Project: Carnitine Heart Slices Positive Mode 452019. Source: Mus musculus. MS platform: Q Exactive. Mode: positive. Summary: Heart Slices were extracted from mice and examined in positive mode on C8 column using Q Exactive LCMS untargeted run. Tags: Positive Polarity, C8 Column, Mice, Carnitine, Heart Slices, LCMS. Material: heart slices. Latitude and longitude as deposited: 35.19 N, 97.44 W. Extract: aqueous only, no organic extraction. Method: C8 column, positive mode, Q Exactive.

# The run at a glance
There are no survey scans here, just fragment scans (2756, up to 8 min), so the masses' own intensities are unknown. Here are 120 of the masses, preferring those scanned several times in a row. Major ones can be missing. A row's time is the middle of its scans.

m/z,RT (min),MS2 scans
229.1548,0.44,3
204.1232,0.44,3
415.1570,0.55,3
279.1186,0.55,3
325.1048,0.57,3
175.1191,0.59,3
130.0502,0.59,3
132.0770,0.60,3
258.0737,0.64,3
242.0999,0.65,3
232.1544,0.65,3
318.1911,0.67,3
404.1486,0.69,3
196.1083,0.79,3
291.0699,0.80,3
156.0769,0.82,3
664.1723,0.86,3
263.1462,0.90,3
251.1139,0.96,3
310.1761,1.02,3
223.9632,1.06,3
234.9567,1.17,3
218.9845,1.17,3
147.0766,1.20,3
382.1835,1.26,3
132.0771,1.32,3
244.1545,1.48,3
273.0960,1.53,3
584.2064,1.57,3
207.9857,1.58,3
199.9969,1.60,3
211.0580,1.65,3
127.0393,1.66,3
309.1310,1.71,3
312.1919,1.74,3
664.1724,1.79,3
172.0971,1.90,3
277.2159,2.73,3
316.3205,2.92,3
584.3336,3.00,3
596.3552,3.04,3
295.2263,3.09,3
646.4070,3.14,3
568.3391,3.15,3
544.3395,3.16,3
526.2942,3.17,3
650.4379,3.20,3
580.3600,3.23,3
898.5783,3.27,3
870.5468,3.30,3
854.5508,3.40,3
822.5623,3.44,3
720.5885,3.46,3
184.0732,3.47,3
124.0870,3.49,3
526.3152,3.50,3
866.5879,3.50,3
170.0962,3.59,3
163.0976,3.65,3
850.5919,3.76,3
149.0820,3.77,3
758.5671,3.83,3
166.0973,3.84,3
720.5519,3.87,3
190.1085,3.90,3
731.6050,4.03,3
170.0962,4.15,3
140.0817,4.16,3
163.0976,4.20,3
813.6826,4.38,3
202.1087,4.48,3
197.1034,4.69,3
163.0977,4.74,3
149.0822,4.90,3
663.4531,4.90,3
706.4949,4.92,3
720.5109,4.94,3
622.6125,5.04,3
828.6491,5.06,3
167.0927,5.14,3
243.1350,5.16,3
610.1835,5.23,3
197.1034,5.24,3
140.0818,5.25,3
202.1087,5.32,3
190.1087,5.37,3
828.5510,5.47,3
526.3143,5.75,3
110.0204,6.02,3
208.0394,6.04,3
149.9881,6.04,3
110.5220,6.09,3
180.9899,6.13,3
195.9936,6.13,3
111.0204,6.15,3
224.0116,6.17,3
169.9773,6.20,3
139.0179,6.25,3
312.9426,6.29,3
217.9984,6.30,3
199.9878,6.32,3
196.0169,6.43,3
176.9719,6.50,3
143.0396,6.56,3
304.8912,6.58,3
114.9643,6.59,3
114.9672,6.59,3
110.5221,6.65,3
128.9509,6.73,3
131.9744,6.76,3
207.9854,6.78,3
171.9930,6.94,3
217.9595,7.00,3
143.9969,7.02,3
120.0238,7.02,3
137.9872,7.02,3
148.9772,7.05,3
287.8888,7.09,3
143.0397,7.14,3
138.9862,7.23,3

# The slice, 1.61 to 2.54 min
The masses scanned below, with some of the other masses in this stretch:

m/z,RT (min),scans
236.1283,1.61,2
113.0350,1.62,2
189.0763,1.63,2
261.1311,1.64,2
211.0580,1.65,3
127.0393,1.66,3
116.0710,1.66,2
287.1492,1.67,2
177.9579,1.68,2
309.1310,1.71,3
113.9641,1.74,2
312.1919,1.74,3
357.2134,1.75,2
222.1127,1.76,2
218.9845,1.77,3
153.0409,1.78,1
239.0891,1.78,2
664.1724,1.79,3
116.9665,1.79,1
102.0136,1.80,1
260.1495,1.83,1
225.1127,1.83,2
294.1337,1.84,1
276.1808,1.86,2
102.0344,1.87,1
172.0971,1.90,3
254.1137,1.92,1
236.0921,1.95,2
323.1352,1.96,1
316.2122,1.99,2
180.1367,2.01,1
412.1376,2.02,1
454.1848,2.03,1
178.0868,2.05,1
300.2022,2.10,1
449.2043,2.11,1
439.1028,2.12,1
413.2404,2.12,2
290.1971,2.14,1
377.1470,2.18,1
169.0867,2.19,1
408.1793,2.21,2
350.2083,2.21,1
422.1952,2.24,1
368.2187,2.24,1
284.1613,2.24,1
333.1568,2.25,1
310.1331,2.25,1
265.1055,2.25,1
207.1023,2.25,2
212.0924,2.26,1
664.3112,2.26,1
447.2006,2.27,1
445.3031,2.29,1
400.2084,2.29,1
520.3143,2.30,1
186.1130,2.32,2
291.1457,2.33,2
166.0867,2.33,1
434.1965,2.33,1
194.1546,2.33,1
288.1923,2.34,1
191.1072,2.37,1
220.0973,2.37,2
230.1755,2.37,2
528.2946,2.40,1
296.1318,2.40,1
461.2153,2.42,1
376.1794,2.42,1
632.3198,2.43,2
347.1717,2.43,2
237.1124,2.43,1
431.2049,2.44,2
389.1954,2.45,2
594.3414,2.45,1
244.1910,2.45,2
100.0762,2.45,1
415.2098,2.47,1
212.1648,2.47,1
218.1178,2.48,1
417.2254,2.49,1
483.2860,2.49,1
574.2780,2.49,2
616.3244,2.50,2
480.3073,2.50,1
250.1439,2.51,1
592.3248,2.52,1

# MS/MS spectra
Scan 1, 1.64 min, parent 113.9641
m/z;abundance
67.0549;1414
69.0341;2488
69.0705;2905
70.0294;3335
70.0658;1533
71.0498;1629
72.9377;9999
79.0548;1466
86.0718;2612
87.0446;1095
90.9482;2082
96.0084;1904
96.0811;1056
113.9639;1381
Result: Not annotated.

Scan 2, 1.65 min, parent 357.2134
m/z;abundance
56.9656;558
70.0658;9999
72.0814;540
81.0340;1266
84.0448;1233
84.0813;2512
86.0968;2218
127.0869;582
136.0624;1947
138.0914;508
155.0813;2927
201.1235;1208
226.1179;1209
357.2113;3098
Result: Ion formula probably C16H29N4O5+.
Annotated peaks:
  70.0658 C4H8N+
  72.0814 C4H10N+
  81.0340 C5H5O+
  84.0448 C4H6NO+
  84.0813 C5H10N+
  86.0968 C5H12N+
  127.0869 C6H11N2O+
  138.0914 C8H12NO+
  155.0813 C7H11N2O2+
  201.1235 C9H17N2O3+
  357.2113 precursor
Chance of each structure for C16H28N4O5 [M+H]+:
  11% CCC(C)C(NC(=O)C(C)NC(=O)CNC(=O)C1CCCN1)C(=O)O (in silico)
  89% none of these

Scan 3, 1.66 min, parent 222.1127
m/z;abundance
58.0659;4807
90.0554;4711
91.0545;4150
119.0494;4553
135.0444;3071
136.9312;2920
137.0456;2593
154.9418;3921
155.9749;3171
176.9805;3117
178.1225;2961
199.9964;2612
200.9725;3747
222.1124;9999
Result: Ion formula probably C12H16NO3+.
Annotated peaks:
  58.0659 C3H8N+
  90.0554 C3H8NO2+
  91.0545 C7H7+
  119.0494 C8H7O+
  135.0444 C8H7O2+ loss of C4H9NO
  178.1225 C11H16NO+ loss of CO2
  222.1124 precursor

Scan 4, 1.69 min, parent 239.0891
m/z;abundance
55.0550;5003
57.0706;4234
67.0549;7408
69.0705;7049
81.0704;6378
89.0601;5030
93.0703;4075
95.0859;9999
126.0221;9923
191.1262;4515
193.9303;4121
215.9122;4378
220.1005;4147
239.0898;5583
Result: Low-mass fragments fit 95.0859 C7H11+, 93.0703 C7H9+, 89.0601 C4H9O2+, 81.0704 C6H9+, 69.0705 C5H9+, 67.0549 C5H7+, 57.0706 C4H9+, 55.0550 C4H7+.

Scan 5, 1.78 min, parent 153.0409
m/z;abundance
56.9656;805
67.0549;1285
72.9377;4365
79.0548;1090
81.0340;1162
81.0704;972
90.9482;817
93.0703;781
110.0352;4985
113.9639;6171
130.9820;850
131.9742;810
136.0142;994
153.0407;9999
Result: Likely formula C5H4N4O2 ([M+H]+, ion C5H5N4O2+).

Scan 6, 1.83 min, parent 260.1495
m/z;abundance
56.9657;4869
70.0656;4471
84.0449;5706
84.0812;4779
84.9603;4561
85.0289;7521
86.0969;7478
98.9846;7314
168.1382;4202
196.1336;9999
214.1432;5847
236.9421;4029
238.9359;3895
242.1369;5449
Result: Composition C12H22NO5+; not identified further.
Annotated peaks:
  85.0289 C4H5O2+
  168.1382 C10H18NO+ loss of C2H4O4
  196.1336 C11H18NO2+ loss of CH2O2 + H2O

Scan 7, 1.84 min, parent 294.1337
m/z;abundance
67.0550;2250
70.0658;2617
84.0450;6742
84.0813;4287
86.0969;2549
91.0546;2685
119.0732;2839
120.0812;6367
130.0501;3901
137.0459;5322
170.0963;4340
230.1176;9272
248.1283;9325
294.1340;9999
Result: Ion formula probably C15H20NO5+.
Annotated peaks:
  67.0550 C5H7+
  70.0658 C4H8N+
  84.0450 C4H6NO+
  84.0813 C5H10N+
  86.0969 C5H12N+
  91.0546 C7H7+
  119.0732 C8H9N+•
  120.0812 C8H10N+
  130.0501 C5H8NO3+
  170.0963 C12H12N+
  230.1176 C14H16NO2+ loss of CH2O2 + H2O
  248.1283 C14H18NO3+ loss of CH2O2
  294.1340 precursor
Chance of each structure for C15H19NO5 [M+H]+:
  13% 6-[(1-carboxy-2-phenylethyl)amino]-6-oxohexanoic acid, O=C(O)CCCCC(=O)NC(Cc1ccccc1)C(=O)O (in silico)
  87% none of these

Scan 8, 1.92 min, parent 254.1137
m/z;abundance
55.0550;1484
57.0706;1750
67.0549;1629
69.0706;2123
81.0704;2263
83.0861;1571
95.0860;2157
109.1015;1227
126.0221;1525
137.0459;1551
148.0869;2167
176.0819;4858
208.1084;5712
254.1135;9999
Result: Level 4: C11H15N3O4 | [M+H]+.
Annotated peaks:
  55.0550 C4H7+
  57.0706 C4H9+
  67.0549 C5H7+
  69.0706 C5H9+
  81.0704 C6H9+
  83.0861 C6H11+
  95.0860 C7H11+
  109.1015 C8H13+
  148.0869 C8H10N3+
  176.0819 C9H10N3O+ loss of C2H6O3
  208.1084 C10H14N3O2+ loss of CH2O2
  254.1135 precursor

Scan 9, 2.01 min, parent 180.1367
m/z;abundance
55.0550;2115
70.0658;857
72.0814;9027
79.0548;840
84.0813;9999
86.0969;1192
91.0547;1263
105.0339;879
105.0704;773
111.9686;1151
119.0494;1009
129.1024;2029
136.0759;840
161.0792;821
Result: Low-mass fragments fit 86.0969 C5H12N+, 84.0813 C5H10N+, 72.0814 C4H10N+, 70.0658 C4H8N+, 55.0550 C4H7+.

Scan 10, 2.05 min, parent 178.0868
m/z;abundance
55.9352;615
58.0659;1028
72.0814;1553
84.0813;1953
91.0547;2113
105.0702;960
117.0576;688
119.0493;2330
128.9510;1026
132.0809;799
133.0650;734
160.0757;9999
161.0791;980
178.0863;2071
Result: Likely formula C10H11NO2 ([M+H]+, ion C10H12NO2+).
Annotated peaks:
  58.0659 C3H8N+
  91.0547 C7H7+ loss of C3H5NO2
  105.0702 C8H9+ loss of C2H3NO2
  119.0493 C8H7O+ loss of C2H5NO
  132.0809 C9H10N+ loss of CH2O2
  133.0650 C9H9O+ loss of CH3NO
  160.0757 C10H10NO+ loss of H2O
  178.0863 precursor

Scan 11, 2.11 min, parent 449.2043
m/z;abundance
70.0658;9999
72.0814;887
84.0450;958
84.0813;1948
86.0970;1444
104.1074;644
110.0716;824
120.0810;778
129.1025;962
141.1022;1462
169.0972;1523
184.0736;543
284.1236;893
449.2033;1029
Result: Low-mass fragments fit 120.0810 C8H10N+, 104.1074 C5H14NO+, 86.0970 C5H12N+, 84.0813 C5H10N+, 84.0450 C4H6NO+, 72.0814 C4H10N+, 70.0658 C4H8N+.

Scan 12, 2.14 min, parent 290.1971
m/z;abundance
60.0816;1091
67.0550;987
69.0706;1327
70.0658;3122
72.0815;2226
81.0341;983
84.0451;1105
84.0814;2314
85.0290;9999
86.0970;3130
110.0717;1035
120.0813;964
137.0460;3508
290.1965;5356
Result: CAR 7:0;O, C14H27NO5, [M+H]+; acylcarnitine by its class-specific fragments.
Annotated peaks:
  60.0816 C3H10N+
  67.0550 C5H7+
  69.0706 C5H9+
  70.0658 C4H8N+
  72.0815 C4H10N+
  81.0341 C5H5O+
  84.0451 C4H6NO+
  84.0814 C5H10N+
  85.0290 C4H5O2+
  86.0970 C5H12N+
  120.0813 C8H10N+
  290.1965 precursor

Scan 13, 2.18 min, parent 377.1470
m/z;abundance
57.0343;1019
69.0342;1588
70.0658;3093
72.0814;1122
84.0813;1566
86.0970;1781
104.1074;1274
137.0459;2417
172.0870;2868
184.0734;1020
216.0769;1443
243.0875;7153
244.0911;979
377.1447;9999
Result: [M+H]+ of C17H20N4O6, probably Riboflavin, Cc1cc2nc3c(=O)[nH]c(=O)nc-3n(CC(O)C(O)C(O)CO)c2cc1C. Class: Pteridines and derivatives.
Annotated peaks:
  57.0343 C3H5O+
  69.0342 C4H5O+
  70.0658 C4H8N+
  72.0814 C4H10N+
  84.0813 C5H10N+
  86.0970 C5H12N+
  104.1074 C5H14NO+
  172.0870 C10H10N3+
  216.0769 C11H10N3O2+
  377.1447 precursor
Chance of each structure for C17H20N4O6 [M+H]+:
  86% Riboflavin, Cc1cc2nc3c(=O)[nH]c(=O)nc-3n(CC(O)C(O)C(O)CO)c2cc1C
  14% none of these

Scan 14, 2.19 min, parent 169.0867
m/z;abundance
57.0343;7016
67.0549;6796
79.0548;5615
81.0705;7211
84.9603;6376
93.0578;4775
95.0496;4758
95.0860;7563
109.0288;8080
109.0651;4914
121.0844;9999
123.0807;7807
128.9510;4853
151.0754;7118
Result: Losses from the precursor: CH2O2 to 123.0807, CH4S to 121.0844, C2H4O2 to 109.0651, C2H2O3 to 95.0860. Low-mass fragments fit 95.0860 C7H11+, 95.0496 C6H7O+, 81.0705 C6H9+, 79.0548 C6H7+, 67.0549 C5H7+, 57.0343 C3H5O+.

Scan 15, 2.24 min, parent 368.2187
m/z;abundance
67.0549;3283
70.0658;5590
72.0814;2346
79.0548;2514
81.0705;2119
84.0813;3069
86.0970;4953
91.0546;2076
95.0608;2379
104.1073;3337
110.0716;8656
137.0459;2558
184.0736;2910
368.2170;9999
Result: Ranked ion formulas (unconfirmed): C18H30N3O5+, score 0.52. The first would be C18H29N3O5 as [M+H]+. If C18H30N3O5+: fragment formulas: 110.0716 C5H8N3+, 104.1073 C5H14NO+, 95.0608 C5H7N2+, 91.0546 C7H7+, 86.0970 C5H12N+, 84.0813 C5H10N+, 81.0705 C6H9+, 79.0548 C6H7+, 72.0814 C4H10N+, 70.0658 C4H8N+, 67.0549 C5H7+.

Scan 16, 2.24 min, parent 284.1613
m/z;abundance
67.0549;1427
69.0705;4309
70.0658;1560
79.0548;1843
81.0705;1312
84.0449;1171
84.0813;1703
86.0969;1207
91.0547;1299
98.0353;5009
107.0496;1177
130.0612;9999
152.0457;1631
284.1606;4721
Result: Low-mass fragments fit 152.0457 C6H6N3O2+, 91.0547 C7H7+, 86.0969 C5H12N+, 84.0813 C5H10N+, 84.0449 C4H6NO+, 81.0705 C6H9+, 79.0548 C6H7+, 70.0658 C4H8N+, 69.0705 C5H9+, 67.0549 C5H7+. Ranked ion formulas (unconfirmed): C13H22N3O4+, score 0.12.

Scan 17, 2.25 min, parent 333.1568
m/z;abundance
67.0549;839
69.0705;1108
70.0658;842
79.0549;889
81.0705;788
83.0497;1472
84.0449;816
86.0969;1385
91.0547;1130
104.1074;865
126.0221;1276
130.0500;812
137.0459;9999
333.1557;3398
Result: Low-mass fragments fit 130.0500 C5H8NO3+, 104.1074 C5H14NO+, 91.0547 C7H7+, 86.0969 C5H12N+, 84.0449 C4H6NO+, 83.0497 C5H7O+, 81.0705 C6H9+, 79.0549 C6H7+, 70.0658 C4H8N+, 69.0705 C5H9+, 67.0549 C5H7+. Ranked ion formulas (unconfirmed): C16H21N4O4+, score 0.20.

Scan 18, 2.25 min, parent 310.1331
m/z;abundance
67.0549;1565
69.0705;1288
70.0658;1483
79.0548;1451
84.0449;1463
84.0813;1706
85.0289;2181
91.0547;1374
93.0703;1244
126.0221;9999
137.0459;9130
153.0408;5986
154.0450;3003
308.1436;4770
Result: Low-mass fragments fit 93.0703 C7H9+, 91.0547 C7H7+, 85.0289 C4H5O2+, 84.0813 C5H10N+, 84.0449 C4H6NO+, 79.0548 C6H7+, 70.0658 C4H8N+, 69.0705 C5H9+, 67.0549 C5H7+.

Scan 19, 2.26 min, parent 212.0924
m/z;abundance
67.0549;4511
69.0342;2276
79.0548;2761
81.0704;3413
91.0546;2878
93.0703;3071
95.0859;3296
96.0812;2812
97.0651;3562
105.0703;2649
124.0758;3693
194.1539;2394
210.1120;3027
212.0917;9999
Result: Ion formula probably C10H14NO4+.
Annotated peaks:
  67.0549 C5H7+
  69.0342 C4H5O+
  79.0548 C6H7+
  81.0704 C6H9+
  91.0546 C7H7+
  93.0703 C7H9+
  95.0859 C7H11+
  96.0812 C6H10N+
  97.0651 C6H9O+
  105.0703 C8H9+
  124.0758 C7H10NO+ loss of C3H4O3
  212.0917 precursor

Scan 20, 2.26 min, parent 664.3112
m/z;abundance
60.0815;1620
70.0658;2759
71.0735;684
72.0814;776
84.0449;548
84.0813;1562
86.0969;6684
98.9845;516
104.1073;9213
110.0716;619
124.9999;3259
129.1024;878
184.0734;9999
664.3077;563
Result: Low-mass fragments fit 104.1073 C5H14NO+, 86.0969 C5H12N+, 84.0813 C5H10N+, 84.0449 C4H6NO+, 72.0814 C4H10N+, 70.0658 C4H8N+, 60.0815 C3H10N+.

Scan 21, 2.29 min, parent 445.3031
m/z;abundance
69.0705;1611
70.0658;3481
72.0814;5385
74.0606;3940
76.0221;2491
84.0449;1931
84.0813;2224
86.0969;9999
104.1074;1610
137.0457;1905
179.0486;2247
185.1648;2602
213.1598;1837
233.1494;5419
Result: Low-mass fragments fit 104.1074 C5H14NO+, 86.0969 C5H12N+, 84.0813 C5H10N+, 84.0449 C4H6NO+, 74.0606 C3H8NO+, 72.0814 C4H10N+, 70.0658 C4H8N+, 69.0705 C5H9+. Ranked ion formulas (unconfirmed): C21H41N4O6+, score 0.10.

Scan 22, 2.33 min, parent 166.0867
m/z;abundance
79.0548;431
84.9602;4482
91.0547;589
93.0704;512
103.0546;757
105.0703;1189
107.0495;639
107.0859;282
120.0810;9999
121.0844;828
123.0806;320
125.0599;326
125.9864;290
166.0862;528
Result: Composition C9H12NO2+; not identified further.
Annotated peaks:
  79.0548 C6H7+ loss of C3H5NO2
  91.0547 C7H7+ loss of C2H5NO2
  93.0704 C7H9+ loss of C2H3NO2
  103.0546 C8H7+ loss of CH5NO2
  105.0703 C8H9+ loss of CH3NO2
  107.0495 C7H7O+ loss of C2H5NO
  120.0810 C8H10N+ loss of CH2O2
  166.0862 precursor

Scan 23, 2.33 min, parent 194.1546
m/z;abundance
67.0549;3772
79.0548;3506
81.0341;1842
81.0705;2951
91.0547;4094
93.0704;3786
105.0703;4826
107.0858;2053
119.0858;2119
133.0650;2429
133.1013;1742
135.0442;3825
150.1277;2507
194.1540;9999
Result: Ion formula probably C12H20NO+.
Annotated peaks:
  67.0549 C5H7+
  79.0548 C6H7+
  81.0341 C5H5O+
  81.0705 C6H9+
  91.0547 C7H7+
  93.0704 C7H9+
  105.0703 C8H9+ loss of C4H11NO
  107.0858 C8H11+ loss of C4H9NO
  119.0858 C9H11+ loss of C3H9NO
  133.1013 C10H13+ loss of C2H7NO
  150.1277 C10H16N+ loss of C2H4O
  194.1540 precursor

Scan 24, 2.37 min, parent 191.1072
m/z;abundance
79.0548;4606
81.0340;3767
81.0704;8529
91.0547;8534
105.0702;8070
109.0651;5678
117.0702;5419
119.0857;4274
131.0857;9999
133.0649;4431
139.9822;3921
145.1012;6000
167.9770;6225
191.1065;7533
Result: Composition C12H15O2+; not identified further.
Annotated peaks:
  79.0548 C6H7+
  81.0340 C5H5O+
  81.0704 C6H9+
  91.0547 C7H7+
  105.0702 C8H9+ loss of C4H6O2
  109.0651 C7H9O+ loss of C5H6O
  117.0702 C9H9+ loss of C3H6O2
  119.0857 C9H11+ loss of C3H4O2
  131.0857 C10H11+ loss of C2H4O2
  133.0649 C9H9O+ loss of C3H6O
  145.1012 C11H13+ loss of CH2O2
  191.1065 precursor
Chance of each structure for C12H14O2 [M+H]+:
  19% Ligustilide, CCCC=C1OC(=O)C2=C1CCC=C2
  81% none of these

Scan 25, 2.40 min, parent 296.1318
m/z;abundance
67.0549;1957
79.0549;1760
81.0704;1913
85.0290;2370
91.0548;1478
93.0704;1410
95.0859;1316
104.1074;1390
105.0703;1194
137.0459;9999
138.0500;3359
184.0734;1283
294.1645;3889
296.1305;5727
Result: Low-mass fragments fit 105.0703 C8H9+, 104.1074 C5H14NO+, 95.0859 C7H11+, 93.0704 C7H9+, 91.0548 C7H7+, 85.0290 C4H5O2+, 81.0704 C6H9+, 79.0549 C6H7+, 67.0549 C5H7+.

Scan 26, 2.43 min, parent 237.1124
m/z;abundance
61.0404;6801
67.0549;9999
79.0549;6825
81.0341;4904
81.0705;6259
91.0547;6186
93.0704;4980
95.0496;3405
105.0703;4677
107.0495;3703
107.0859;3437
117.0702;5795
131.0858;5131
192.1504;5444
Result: Losses from the precursor: C5H8O4 to 105.0703, C6H10O4 to 91.0547. Low-mass fragments fit 131.0858 C10H11+, 117.0702 C9H9+, 107.0859 C8H11+, 105.0703 C8H9+, 95.0496 C6H7O+, 93.0704 C7H9+, 91.0547 C7H7+, 81.0705 C6H9+, 81.0341 C5H5O+, 79.0549 C6H7+, 67.0549 C5H7+.

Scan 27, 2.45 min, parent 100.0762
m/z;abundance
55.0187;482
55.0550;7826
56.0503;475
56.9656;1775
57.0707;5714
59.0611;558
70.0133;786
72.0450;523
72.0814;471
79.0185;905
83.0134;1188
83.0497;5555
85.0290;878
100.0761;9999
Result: Composition C5H10NO+; not identified further.
Annotated peaks:
  55.0187 C3H3O+ loss of C2H7N
  55.0550 C4H7+ loss of CH3NO
  56.0503 C3H6N+ loss of C2H4O
  57.0707 C4H9+ loss of HNCO
  72.0450 C3H6NO+ loss of C2H4
  72.0814 C4H10N+ loss of CO
  83.0497 C5H7O+ loss of NH3
  100.0761 precursor

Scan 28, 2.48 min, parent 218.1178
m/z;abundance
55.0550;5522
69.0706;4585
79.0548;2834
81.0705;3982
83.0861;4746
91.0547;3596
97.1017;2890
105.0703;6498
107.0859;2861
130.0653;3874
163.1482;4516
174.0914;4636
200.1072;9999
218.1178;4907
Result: Composition C13H16NO2+; not identified further.
Annotated peaks:
  55.0550 C4H7+
  69.0706 C5H9+
  79.0548 C6H7+
  81.0705 C6H9+
  83.0861 C6H11+
  91.0547 C7H7+
  97.1017 C7H13+
  105.0703 C8H9+
  107.0859 C8H11+
  130.0653 C9H8N+ loss of C4H8O2
  174.0914 C11H12NO+ loss of C2H4O
  200.1072 C13H14NO+ loss of H2O
  218.1178 precursor

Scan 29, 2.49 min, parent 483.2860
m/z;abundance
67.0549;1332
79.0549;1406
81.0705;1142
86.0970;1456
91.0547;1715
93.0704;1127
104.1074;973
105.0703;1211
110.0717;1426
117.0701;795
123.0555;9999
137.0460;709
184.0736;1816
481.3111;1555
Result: Low-mass fragments fit 117.0701 C9H9+, 105.0703 C8H9+, 104.1074 C5H14NO+, 93.0704 C7H9+, 91.0547 C7H7+, 86.0970 C5H12N+, 81.0705 C6H9+, 79.0549 C6H7+, 67.0549 C5H7+.

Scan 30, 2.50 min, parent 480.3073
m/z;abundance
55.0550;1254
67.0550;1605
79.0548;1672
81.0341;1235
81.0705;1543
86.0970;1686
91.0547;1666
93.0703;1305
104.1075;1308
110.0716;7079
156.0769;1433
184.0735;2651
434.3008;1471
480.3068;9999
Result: Level 3: LPC 15:1 | C23H46NO7P | [M+H]+.
Annotated peaks:
  55.0550 C4H7+
  67.0550 C5H7+
  79.0548 C6H7+
  81.0341 C5H5O+
  81.0705 C6H9+
  86.0970 C5H12N+
  91.0547 C7H7+
  93.0703 C7H9+
  104.1075 C5H14NO+
  184.0735 C5H15NO4P+
  480.3068 precursor

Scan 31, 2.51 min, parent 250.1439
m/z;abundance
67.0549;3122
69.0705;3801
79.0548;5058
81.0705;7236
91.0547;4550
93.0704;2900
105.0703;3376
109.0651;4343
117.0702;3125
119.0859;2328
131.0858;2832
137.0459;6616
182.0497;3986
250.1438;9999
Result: Ion formula probably C14H20NO3+.
Annotated peaks:
  67.0549 C5H7+
  69.0705 C5H9+
  79.0548 C6H7+
  81.0705 C6H9+
  91.0547 C7H7+
  93.0704 C7H9+
  105.0703 C8H9+
  109.0651 C7H9O+
  117.0702 C9H9+
  119.0859 C9H11+
  131.0858 C10H11+
  250.1438 precursor

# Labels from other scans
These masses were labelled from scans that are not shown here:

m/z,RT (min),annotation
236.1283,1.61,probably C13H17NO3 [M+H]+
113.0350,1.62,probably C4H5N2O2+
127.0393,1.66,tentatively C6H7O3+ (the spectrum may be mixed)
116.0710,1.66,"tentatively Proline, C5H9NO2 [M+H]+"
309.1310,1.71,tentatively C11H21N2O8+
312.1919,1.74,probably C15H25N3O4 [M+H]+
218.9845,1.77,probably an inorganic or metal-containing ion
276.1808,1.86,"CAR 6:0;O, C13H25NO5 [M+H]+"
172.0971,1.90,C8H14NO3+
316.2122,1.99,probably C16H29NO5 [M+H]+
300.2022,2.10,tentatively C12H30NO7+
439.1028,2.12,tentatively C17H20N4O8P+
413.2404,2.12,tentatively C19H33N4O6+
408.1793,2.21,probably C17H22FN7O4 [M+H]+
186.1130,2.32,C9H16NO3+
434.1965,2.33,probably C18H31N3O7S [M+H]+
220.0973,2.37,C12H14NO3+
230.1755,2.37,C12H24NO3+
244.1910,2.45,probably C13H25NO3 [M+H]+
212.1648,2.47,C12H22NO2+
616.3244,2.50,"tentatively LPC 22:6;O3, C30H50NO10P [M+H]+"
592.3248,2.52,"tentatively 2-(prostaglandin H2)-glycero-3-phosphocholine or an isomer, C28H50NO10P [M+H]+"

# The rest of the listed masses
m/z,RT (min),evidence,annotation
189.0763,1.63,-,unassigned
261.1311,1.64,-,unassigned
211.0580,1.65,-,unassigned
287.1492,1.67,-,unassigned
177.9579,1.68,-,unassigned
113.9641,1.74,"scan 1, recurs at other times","unassigned (perhaps background, or a peak's tail)"
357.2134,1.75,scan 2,tentatively C16H29N4O5+
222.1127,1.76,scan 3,tentatively C12H16NO3+
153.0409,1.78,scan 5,probably C5H4N4O2 [M+H]+
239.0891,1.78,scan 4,unassigned
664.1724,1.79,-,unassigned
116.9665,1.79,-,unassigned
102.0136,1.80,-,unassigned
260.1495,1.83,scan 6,C12H22NO5+
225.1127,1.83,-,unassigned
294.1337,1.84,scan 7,tentatively C15H20NO5+
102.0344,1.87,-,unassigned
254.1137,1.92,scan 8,probably C11H15N3O4 [M+H]+
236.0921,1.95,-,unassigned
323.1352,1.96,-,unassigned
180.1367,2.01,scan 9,unassigned
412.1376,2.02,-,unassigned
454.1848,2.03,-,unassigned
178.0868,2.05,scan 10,probably C10H11NO2 [M+H]+
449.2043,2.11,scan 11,unassigned
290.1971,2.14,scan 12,"CAR 7:0;O, C14H27NO5 [M+H]+"
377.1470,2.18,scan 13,"likely Riboflavin, C17H20N4O6 [M+H]+"
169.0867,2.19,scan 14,unassigned
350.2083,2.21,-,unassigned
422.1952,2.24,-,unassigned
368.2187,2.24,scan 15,unassigned
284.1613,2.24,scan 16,unassigned
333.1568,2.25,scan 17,unassigned
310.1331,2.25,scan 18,unassigned
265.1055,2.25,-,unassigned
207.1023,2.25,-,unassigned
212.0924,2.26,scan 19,tentatively C10H14NO4+
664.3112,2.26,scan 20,unassigned
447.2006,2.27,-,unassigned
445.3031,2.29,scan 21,unassigned
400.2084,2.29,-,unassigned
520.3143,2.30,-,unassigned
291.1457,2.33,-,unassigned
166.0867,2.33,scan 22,C9H12NO2+
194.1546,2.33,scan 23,tentatively C12H20NO+
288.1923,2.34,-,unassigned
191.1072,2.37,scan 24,C12H15O2+
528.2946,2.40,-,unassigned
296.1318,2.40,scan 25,unassigned
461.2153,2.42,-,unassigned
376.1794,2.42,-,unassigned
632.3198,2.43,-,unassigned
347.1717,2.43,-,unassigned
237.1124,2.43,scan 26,unassigned
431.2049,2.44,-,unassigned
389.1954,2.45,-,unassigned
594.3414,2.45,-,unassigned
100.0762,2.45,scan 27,C5H10NO+
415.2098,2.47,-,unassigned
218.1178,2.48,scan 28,C13H16NO2+
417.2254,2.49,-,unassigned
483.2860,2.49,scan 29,unassigned
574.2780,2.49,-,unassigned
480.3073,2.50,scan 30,"LPC 15:1, C23H46NO7P [M+H]+"
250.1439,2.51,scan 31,tentatively C14H20NO3+